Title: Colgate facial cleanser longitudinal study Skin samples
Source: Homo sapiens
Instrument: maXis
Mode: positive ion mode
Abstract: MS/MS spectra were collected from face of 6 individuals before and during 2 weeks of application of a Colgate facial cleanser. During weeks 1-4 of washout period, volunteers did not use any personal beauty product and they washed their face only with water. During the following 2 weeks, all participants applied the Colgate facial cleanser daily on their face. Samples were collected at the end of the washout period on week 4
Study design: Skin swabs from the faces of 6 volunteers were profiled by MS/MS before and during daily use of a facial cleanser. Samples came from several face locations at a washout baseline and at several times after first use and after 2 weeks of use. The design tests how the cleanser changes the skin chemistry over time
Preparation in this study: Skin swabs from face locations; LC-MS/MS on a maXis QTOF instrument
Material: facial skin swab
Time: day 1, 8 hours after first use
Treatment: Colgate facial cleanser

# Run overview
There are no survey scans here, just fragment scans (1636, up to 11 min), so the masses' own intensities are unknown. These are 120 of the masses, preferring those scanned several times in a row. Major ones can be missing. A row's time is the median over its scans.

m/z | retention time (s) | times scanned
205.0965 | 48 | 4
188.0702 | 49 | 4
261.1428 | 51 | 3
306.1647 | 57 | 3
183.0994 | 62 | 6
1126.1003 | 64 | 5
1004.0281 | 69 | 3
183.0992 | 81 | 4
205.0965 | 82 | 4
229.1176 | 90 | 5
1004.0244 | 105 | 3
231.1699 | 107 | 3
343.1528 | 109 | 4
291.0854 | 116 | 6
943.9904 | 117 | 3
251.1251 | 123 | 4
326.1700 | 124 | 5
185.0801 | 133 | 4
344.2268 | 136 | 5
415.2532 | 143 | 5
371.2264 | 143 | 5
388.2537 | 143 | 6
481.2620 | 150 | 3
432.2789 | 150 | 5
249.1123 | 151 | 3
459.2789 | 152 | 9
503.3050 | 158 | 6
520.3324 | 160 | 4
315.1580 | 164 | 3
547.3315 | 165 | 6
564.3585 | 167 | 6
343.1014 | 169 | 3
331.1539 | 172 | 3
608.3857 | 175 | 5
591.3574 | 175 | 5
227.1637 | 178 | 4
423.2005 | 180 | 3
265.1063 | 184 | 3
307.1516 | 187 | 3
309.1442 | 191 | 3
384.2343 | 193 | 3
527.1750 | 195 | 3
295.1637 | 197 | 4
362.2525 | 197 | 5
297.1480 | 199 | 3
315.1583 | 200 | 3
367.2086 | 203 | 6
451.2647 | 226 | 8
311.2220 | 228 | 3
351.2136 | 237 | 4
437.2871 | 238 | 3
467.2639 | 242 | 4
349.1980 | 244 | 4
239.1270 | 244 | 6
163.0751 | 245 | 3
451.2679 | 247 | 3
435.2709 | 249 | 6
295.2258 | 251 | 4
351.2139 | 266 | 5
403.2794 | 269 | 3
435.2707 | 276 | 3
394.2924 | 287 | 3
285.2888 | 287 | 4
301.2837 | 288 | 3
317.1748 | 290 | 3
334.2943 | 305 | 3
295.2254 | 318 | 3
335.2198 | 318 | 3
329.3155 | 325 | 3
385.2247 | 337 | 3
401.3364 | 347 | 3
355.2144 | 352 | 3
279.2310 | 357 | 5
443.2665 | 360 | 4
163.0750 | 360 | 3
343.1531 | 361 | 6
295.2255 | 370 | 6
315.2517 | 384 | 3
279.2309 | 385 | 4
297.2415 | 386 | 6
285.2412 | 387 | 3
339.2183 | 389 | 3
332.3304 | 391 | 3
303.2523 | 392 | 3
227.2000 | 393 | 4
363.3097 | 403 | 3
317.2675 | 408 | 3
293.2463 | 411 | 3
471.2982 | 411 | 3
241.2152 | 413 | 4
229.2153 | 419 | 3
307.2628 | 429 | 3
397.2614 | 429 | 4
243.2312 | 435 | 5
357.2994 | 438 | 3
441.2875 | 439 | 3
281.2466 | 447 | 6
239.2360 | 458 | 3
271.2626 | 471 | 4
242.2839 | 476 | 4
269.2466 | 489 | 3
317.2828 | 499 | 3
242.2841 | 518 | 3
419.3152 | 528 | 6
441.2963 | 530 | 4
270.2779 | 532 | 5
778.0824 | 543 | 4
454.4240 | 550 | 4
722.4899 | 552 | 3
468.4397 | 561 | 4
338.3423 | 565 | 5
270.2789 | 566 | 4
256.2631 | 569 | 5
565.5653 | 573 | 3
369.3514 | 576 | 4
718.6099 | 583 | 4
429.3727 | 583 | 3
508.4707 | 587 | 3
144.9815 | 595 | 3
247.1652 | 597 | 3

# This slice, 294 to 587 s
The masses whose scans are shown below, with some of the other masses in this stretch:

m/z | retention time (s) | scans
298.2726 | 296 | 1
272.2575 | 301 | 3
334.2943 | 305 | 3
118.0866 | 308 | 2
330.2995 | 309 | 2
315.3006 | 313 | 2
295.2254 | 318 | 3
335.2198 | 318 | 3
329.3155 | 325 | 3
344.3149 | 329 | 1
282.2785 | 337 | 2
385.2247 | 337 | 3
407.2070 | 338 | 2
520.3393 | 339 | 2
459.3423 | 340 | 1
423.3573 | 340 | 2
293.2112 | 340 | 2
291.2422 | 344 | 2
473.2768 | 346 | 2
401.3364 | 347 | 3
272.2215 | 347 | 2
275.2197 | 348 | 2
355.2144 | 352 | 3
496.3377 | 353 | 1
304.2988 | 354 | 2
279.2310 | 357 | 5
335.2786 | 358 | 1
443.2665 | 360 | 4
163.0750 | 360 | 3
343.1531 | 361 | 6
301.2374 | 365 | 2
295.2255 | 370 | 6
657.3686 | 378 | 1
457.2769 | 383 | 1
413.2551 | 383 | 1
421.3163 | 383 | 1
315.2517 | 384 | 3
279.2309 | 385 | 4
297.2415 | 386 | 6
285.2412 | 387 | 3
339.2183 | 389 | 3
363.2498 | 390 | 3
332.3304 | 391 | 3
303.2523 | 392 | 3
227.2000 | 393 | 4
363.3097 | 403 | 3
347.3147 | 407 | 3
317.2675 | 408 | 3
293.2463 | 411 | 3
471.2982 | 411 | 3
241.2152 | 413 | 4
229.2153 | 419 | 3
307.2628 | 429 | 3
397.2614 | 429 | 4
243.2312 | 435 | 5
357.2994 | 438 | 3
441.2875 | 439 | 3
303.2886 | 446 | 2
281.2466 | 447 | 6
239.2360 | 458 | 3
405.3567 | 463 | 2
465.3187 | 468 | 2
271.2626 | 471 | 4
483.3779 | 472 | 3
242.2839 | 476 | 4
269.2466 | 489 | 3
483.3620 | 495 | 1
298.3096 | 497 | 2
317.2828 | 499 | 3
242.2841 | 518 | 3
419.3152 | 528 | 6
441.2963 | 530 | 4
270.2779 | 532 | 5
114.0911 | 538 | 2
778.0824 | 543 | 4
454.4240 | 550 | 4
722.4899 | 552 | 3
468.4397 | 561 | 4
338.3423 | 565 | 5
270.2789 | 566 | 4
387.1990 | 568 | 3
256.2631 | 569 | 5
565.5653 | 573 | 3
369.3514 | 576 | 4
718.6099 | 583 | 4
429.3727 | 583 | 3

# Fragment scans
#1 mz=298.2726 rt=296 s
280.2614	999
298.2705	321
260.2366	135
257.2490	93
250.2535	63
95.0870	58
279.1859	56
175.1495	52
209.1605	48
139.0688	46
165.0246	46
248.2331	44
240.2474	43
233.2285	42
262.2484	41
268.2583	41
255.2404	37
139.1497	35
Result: C18H36NO2+; most likely C18H35NO2 as [M+H]+. No structure assigned.
Peak assignments: 250.2535: C17H32N+ loss of CH4O2; 257.2490: C16H33O2+ loss of C2H3N; 280.2614: C18H34NO+ loss of H2O; 298.2705: C18H36NO2+ precursor

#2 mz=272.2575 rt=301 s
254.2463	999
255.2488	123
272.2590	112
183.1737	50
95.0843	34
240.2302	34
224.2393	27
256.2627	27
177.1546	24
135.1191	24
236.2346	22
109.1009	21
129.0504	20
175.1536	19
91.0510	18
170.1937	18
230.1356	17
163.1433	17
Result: C16H34NO2+; most likely C16H33NO2 as [M+H]+. No structure assigned.
Peak assignments: 183.1737: C12H23O+ loss of C4H11NO; 254.2463: C16H32NO+ loss of H2O; 272.2590: C16H34NO2+ precursor

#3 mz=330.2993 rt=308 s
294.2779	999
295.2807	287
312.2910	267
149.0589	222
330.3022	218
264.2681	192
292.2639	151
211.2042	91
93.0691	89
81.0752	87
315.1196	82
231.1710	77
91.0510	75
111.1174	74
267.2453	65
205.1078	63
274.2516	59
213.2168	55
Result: Composition C19H40NO3+; not identified further.
Peak assignments: 93.0691: C7H9+; 111.1174: C8H15+; 211.2042: C14H27O+; 264.2681: C18H34N+; 294.2779: C19H36NO+ loss of 2 H2O; 312.2910: C19H38NO2+ loss of H2O; 330.3022: C19H40NO3+ precursor

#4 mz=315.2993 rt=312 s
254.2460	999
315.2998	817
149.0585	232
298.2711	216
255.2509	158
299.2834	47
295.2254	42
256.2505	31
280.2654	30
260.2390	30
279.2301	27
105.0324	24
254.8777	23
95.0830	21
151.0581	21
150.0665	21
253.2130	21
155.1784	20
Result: C18H39N2O2+; most likely C18H38N2O2 as [M+H]+. No structure assigned.
Peak assignments: 254.2460: C16H32NO+ loss of C2H7NO; 298.2711: C18H36NO2+ loss of NH3; 315.2998: C18H39N2O2+ precursor

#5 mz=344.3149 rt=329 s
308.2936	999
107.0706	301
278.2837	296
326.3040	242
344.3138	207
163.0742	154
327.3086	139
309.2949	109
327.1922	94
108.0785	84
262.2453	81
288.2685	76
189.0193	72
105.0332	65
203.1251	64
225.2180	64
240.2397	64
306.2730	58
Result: C20H42NO3+; most likely C20H41NO3 as [M+H]+. No structure assigned.
Peak assignments: 107.0706: C4H11O3+; 278.2837: C19H36N+; 308.2936: C20H38NO+ loss of 2 H2O; 326.3040: C20H40NO2+ loss of H2O; 344.3138: C20H42NO3+ precursor

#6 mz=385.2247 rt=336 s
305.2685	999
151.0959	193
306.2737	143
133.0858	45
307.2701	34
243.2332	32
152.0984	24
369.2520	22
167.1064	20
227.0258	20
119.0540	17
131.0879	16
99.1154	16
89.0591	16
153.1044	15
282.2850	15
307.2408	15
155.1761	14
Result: Tentatively 2-[2-(2-undecoxyethoxy)ethoxy]ethyl hydrogen sulfate, CCCCCCCCCCCOCCOCCOCCOS(=O)(=O)O or a related isomer (C17H36O7S, [M+H]+).
Peak assignments: 133.0858: C6H13O3+; 151.0959: C6H15O4+; 305.2685: C17H37O4+ loss of SO3

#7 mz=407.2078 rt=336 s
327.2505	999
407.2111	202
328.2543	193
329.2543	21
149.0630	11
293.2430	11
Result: Appears at about the same time as scan 6, and the two masses fit one molecule, C17H36O7S, as [M+H]+ there and [M+Na]+ here. That would make the ion C17H36NaO7S+.
Peak assignments: 327.2505: C17H36NaO4+ loss of SO3; 407.2111: C17H36NaO7S+ precursor
Ranked candidates for C17H36O7S [M+Na]+: 2-[2-(2-undecoxyethoxy)ethoxy]ethyl hydrogen sulfate, CCCCCCCCCCCOCCOCCOCCOS(=O)(=O)O: 46%; not listed: 54%

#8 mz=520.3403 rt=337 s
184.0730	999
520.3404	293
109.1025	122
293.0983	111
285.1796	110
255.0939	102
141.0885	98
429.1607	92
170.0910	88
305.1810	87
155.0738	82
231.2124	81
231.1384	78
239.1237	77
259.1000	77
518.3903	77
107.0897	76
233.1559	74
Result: C26H51NO7P+; most likely C26H50NO7P as [M+H]+. No structure assigned. Class: Glycerophospholipids.
Peak assignments: 184.0730: C5H15NO4P+; 231.1384: C15H19O2+; 520.3404: C26H51NO7P+ precursor

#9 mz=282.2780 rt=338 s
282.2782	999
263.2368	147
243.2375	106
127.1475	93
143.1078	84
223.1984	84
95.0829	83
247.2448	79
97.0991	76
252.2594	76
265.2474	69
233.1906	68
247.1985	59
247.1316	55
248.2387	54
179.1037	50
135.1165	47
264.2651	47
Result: Best ion formula, uncertain: C18H36NO+.

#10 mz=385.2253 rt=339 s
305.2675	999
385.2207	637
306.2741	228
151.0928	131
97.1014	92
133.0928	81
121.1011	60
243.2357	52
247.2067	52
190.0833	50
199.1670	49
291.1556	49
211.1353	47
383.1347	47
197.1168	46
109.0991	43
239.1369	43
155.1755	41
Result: Precursor loses SO3 to 305.2675. Fragments with one fitting formula: 121.1011 C9H13+, 97.1014 C7H13+. Formula: undetermined. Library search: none.

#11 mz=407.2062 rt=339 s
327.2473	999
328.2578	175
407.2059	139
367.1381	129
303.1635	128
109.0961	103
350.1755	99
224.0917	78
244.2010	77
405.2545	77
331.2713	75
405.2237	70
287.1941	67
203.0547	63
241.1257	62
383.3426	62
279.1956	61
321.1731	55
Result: Elutes with scan 6, and the two masses fit one molecule, C17H36O7S, as [M+H]+ there and [M+Na]+ here. That would make the ion C17H36NaO7S+.
Peak assignments: 303.1635: C15H27O4S+; 321.1731: C15H29O5S+; 327.2473: C17H36NaO4+ loss of SO3; 407.2059: C17H36NaO7S+ precursor
Ranked candidates for C17H36O7S [M+Na]+: 2-[2-(2-undecoxyethoxy)ethoxy]ethyl hydrogen sulfate, CCCCCCCCCCCOCCOCCOCCOS(=O)(=O)O: 38%; not listed: 62%

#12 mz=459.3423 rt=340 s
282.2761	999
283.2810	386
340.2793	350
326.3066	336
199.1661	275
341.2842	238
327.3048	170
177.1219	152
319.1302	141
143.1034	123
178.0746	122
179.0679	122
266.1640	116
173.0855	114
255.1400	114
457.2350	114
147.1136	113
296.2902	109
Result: Best ion formula, uncertain: C24H47N2O6+.

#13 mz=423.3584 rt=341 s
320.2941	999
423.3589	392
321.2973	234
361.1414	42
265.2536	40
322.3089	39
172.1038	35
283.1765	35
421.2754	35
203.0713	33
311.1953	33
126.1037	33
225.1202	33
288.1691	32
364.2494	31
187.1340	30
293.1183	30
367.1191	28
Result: Best ion formula, uncertain: C25H47N2O3+. A better scan would help confirm this.
Peak assignments: 320.2941: C21H38NO+; 423.3589: C25H47N2O3+ precursor
Ranked candidates: CCCCCCC(O)CC=CCCCCCCCC(=O)NCCC[N+](C)(C)CC(=O)[O-] as [M+H-H2O]+: 27%; CCCCCC=CCC=CCCCCCCCC(=O)NCCC[N+](C)(C)CC(=O)[O-] as [M+H]+: 6%; not listed: 67%

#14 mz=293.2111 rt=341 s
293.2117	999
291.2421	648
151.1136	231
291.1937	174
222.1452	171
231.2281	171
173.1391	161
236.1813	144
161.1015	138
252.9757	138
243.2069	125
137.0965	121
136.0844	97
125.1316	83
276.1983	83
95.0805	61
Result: Best ion formula, uncertain: C18H29O3+. A better scan would help confirm this. Much of the strong signal is not assigned to this ion.

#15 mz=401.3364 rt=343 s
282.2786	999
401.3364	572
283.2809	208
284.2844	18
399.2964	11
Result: Tentatively CCCCCCCCCCCCCCCC(=O)NCCN(CCO)CC(=O)O or a related isomer (C22H44N2O4, [M+H]+). Class: Carboxylic acids and derivatives.
Peak assignments: 282.2786: C18H36NO+; 401.3364: C22H45N2O4+ precursor

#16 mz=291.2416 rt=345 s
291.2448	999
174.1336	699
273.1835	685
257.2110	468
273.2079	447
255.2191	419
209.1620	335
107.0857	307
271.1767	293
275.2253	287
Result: Composition C18H31N2O+; not identified further. A better scan would help confirm this.

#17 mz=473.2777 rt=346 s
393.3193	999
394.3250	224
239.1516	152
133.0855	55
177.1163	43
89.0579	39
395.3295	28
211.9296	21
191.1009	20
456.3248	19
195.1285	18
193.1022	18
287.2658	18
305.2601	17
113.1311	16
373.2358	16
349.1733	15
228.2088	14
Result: Best ion formula, uncertain: C21H45O9S+. This ion alone may not settle the call.
Peak assignments: 133.0855: C6H13O3+; 393.3193: C21H45O6+ loss of SO3

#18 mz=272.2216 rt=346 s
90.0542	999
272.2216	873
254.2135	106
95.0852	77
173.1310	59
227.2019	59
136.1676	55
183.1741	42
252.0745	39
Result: Likely 2-(dodecanoylamino)propanoic acid, CCCCCCCCCCCC(=O)NC(C)C(=O)O or a close isomer (C15H29NO3, [M+H]+).
Peak assignments: 90.0542: C3H8NO2+; 95.0852: C7H11+; 173.1310: C13H17+; 183.1741: C12H23O+ loss of C3H7NO2; 227.2019: C14H27O2+ loss of CH3NO; 272.2216: C15H30NO3+ precursor
Ranked candidates for C15H29NO3 [M+H]+: 2-(dodecanoylamino)propanoic acid, CCCCCCCCCCCC(=O)NC(C)C(=O)O: 39%; N-Dodecanoyl-N-methylglycine, CCCCCCCCCCCC(=O)N(C)CC(=O)O: 17%; not listed: 44%

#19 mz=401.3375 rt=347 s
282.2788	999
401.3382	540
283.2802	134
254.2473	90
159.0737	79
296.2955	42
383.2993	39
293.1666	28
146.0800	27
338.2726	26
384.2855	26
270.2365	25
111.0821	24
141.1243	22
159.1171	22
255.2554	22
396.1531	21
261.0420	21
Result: Best ion formula, uncertain: C22H45N2O4+. Class: Carboxylic acids and derivatives.
Peak assignments: 254.2473: C16H32NO+; 282.2788: C18H36NO+; 296.2955: C19H38NO+; 401.3382: C22H45N2O4+ precursor
Ranked candidates for C22H44N2O4 [M+H]+: CCCCCCCCCCCCCCCC(=O)NCCN(CCO)CC(=O)O: 14%; not listed: 86%

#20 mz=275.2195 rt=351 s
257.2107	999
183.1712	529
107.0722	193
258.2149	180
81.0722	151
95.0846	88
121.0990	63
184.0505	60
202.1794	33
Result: Composition C15H31O4+; not identified further. A better scan would help confirm this.

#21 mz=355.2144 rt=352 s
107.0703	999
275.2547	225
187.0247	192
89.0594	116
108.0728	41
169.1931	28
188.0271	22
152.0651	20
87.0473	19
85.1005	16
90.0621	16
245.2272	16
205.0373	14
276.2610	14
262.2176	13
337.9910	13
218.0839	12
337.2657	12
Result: Best ion formula, uncertain: C16H35O6S+. This ion alone may not settle the call.
Peak assignments: 89.0594: C4H9O2+; 107.0703: C4H11O3+

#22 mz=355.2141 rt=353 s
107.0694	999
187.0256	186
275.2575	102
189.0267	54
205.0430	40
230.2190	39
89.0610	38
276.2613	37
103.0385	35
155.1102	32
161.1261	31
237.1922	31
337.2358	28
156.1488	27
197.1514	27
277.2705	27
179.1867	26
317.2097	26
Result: Best ion formula, uncertain: C16H35O6S+. A better scan would help confirm this.
Peak assignments: 107.0694: C4H11O3+; 187.0256: C4H11O6S+; 275.2575: C16H35O3+ loss of SO3
Ranked candidates for C16H34O6S [M+H]+: 2-(2-dodecoxyethoxy)ethyl hydrogen sulfate, CCCCCCCCCCCCOCCOCCOS(=O)(=O)O: 24%; dodecyl 2-(2-hydroxyethoxy)ethyl sulfate, CCCCCCCCCCCCOS(=O)(=O)OCCOCCO: 9%; not listed: 67%

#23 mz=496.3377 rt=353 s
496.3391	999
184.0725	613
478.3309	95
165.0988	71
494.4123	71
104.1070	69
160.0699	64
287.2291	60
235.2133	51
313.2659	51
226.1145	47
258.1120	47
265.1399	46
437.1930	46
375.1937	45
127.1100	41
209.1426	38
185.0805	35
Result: Level 3: LPC 16:0 | C24H50NO7P | [M+H]+.
Peak assignments: 104.1070: C5H14NO+; 184.0725: C5H15NO4P+; 185.0805: C9H13O4+; 478.3309: C24H49NO6P+ loss of H2O; 496.3391: C24H51NO7P+ precursor

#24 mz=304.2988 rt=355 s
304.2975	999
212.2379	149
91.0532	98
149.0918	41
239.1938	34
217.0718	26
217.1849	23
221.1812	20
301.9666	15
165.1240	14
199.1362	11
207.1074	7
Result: Composition C21H38N+; not identified further.
Peak assignments: 91.0532: C7H7+; 212.2379: C14H30N+ loss of C7H8; 304.2975: C21H38N+ precursor

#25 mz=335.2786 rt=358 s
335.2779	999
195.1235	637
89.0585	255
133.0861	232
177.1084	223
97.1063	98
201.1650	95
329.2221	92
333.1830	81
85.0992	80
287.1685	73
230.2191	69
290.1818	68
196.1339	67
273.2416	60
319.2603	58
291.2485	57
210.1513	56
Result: C18H39O5+; most likely C18H38O5 as [M+H]+. No structure assigned. Class: Organooxygen compounds.
Peak assignments: 195.1235: C8H19O5+; 273.2416: C16H33O3+ loss of C2H6O2; 335.2779: C18H39O5+ precursor
Ranked candidates for C18H38O5 [M+H]+: 2-[2-[2-(2-decoxyethoxy)ethoxy]ethoxy]ethanol, CCCCCCCCCCOCCOCCOCCOCCO: 46%; 2-[2-[2-[2-(3-methylnonoxy)ethoxy]ethoxy]ethoxy]ethanol, CCCCCCC(C)CCOCCOCCOCCOCCO: 6%; 2-[2-[2-[2-(2-methylnonoxy)ethoxy]ethoxy]ethoxy]ethanol, CCCCCCCC(C)COCCOCCOCCOCCO: 6%; 2-[2-[2-[2-(6-methylnonoxy)ethoxy]ethoxy]ethoxy]ethanol, CCCC(C)CCCCCOCCOCCOCCOCCO: 4%; not listed: 38%

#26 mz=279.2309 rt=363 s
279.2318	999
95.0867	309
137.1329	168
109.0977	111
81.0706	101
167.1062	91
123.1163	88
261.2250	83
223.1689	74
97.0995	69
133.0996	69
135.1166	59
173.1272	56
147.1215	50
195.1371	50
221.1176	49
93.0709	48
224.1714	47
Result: Composition C18H31O2+; not identified further.
Peak assignments: 81.0706: C6H9+; 93.0709: C7H9+; 95.0867: C7H11+; 123.1163: C9H15+; 133.0996: C10H13+; 135.1166: C10H15+; 137.1329: C10H17+; 167.1062: C10H15O2+; 195.1371: C12H19O2+ loss of C6H12; 223.1689: C14H23O2+ loss of C4H8; 279.2318: C18H31O2+ precursor

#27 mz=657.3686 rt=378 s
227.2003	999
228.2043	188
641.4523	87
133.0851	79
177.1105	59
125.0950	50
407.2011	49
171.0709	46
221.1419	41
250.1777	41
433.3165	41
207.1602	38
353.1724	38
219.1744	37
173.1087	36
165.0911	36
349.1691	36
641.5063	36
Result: Best ion formula, uncertain: C32H59NaO10P+. This ion alone may not settle the call.
Peak assignments: 125.0950: C8H13O+; 133.0851: C6H13O3+; 177.1105: C8H17O4+; 227.2003: C14H27O2+

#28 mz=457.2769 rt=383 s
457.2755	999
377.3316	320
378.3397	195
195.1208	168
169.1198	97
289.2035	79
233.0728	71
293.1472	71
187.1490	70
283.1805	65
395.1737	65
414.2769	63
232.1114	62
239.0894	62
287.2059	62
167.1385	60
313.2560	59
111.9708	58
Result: Best ion formula, uncertain: C22H42NaO8+. A better scan would help confirm this.

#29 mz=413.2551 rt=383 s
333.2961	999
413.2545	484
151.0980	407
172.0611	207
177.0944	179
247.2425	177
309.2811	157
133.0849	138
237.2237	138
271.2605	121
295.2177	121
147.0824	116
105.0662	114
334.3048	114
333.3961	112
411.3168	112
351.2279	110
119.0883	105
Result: Best ion formula, uncertain: C19H41O7S+. A better scan would help confirm this. Much of the strong signal is not assigned to this ion.

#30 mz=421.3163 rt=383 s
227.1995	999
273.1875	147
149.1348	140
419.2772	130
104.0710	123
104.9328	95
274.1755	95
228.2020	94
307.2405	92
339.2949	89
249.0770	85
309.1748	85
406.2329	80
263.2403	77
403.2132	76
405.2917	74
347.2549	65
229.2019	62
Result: Best ion formula, uncertain: C22H45O7+.
Peak assignments: 227.1995: C14H27O2+
Ranked candidates for C22H44O7 [M+H]+: CCCCCCCCCCCC(=O)OCCOCCOCCOCCOCCO: 15%; not listed: 85%

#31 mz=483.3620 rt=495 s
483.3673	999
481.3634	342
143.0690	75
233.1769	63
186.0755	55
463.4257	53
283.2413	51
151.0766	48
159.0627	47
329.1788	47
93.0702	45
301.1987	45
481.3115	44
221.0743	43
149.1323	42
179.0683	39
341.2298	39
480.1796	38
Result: Fragments with one fitting formula: 149.1323 C11H17+, 93.0702 C7H9+. Formula: undetermined. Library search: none.

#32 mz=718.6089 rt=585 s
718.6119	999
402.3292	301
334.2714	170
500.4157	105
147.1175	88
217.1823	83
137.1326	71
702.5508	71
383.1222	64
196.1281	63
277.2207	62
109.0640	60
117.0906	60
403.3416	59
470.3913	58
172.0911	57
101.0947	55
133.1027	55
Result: Fragments with one fitting formula: 147.1175 C11H15+, 137.1326 C10H17+. Formula: undetermined. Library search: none.

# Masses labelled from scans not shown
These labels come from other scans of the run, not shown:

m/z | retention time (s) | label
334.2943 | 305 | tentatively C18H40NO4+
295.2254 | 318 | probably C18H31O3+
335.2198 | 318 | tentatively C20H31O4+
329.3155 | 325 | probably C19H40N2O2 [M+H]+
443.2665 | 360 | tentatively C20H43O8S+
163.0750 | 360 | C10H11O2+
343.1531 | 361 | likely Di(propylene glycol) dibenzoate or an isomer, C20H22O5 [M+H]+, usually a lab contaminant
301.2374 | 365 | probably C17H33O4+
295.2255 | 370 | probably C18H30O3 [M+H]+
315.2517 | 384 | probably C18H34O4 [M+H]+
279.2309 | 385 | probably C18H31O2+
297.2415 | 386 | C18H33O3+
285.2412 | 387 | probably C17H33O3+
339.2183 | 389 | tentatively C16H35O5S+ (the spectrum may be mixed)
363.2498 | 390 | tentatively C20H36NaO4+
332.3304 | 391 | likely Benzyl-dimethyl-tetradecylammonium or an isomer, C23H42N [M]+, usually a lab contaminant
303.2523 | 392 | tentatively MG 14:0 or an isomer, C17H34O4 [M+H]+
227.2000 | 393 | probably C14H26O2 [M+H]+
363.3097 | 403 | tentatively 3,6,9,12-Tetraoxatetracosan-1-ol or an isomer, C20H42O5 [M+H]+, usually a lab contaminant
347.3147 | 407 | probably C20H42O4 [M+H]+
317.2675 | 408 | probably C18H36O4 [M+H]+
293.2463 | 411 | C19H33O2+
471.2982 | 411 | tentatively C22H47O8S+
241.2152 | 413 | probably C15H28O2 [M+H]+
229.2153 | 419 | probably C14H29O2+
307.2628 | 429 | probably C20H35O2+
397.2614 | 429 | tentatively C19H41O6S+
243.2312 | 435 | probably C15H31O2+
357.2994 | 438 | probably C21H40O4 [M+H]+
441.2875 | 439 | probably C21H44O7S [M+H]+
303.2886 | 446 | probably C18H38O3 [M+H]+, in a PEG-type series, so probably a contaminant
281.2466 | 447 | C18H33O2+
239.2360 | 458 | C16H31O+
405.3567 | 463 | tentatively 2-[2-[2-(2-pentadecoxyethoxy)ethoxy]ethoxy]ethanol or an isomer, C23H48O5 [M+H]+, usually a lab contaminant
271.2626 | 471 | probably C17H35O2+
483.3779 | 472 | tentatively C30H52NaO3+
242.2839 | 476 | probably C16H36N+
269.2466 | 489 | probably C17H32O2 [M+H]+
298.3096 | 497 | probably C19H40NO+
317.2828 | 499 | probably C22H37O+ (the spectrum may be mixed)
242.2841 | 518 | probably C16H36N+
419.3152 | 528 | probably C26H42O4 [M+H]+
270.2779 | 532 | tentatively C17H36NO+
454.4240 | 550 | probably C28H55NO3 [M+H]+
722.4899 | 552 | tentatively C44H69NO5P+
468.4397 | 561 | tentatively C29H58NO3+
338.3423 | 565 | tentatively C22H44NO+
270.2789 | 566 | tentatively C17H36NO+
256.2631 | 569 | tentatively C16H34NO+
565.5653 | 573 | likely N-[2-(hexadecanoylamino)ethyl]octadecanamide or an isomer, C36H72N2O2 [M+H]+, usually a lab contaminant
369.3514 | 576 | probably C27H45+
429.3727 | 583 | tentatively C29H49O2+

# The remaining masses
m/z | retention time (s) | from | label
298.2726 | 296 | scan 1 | probably C18H35NO2 [M+H]+
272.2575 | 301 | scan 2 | probably C16H33NO2 [M+H]+
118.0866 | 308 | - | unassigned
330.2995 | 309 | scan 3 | C19H40NO3+
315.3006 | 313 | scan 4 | probably C18H38N2O2 [M+H]+
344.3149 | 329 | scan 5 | probably C20H41NO3 [M+H]+
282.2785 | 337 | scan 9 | tentatively C18H36NO+
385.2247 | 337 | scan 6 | tentatively 2-[2-(2-undecoxyethoxy)ethoxy]ethyl hydrogen sulfate or an isomer, C17H36O7S [M+H]+, usually a lab contaminant
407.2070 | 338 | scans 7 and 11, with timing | probably [M+Na]+ of the molecule that gives 385.2247 (C17H36O7S), usually a lab contaminant
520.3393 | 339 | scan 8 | probably C26H50NO7P [M+H]+
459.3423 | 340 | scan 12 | tentatively C24H47N2O6+
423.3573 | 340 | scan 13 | tentatively C25H47N2O3+
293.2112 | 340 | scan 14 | tentatively C18H29O3+ (the spectrum may be mixed)
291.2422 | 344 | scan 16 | probably C18H31N2O+
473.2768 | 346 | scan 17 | tentatively C21H45O9S+, in a PEG-type series, so probably a contaminant
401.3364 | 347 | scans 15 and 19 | tentatively CCCCCCCCCCCCCCCC(=O)NCCN(CCO)CC(=O)O or an isomer, C22H44N2O4 [M+H]+, usually a lab contaminant
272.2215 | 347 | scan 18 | likely 2-(dodecanoylamino)propanoic acid or an isomer, C15H29NO3 [M+H]+
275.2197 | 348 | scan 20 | probably C15H31O4+
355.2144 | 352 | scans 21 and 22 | tentatively C16H35O6S+
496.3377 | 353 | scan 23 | LPC 16:0, C24H50NO7P [M+H]+
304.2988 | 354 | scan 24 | C21H38N+
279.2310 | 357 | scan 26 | C18H31O2+
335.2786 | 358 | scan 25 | probably C18H38O5 [M+H]+
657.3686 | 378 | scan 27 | tentatively C32H59NaO10P+
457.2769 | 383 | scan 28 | tentatively C22H42NaO8+
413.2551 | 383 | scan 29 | tentatively C19H41O7S+ (the spectrum may be mixed)
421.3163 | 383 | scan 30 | tentatively C22H45O7+
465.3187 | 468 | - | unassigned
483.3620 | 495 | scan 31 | unassigned
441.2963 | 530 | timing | probably [M+Na]+ of the molecule that gives 419.3152 (C26H42O4)
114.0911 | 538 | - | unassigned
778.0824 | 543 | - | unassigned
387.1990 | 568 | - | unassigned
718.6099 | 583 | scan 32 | unassigned

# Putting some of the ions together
- At 337 s, 2 masses probably come from one molecule, tentatively 2-[2-(2-undecoxyethoxy)ethoxy]ethyl hydrogen sulfate or an isomer (C17H36O7S), usually a lab contaminant: 385.2247 [M+H]+ and 407.2070 [M+Na]+.
- At 528 s, 2 masses probably come from one molecule, C26H42O4: 419.3152 [M+H]+ and 441.2963 [M+Na]+.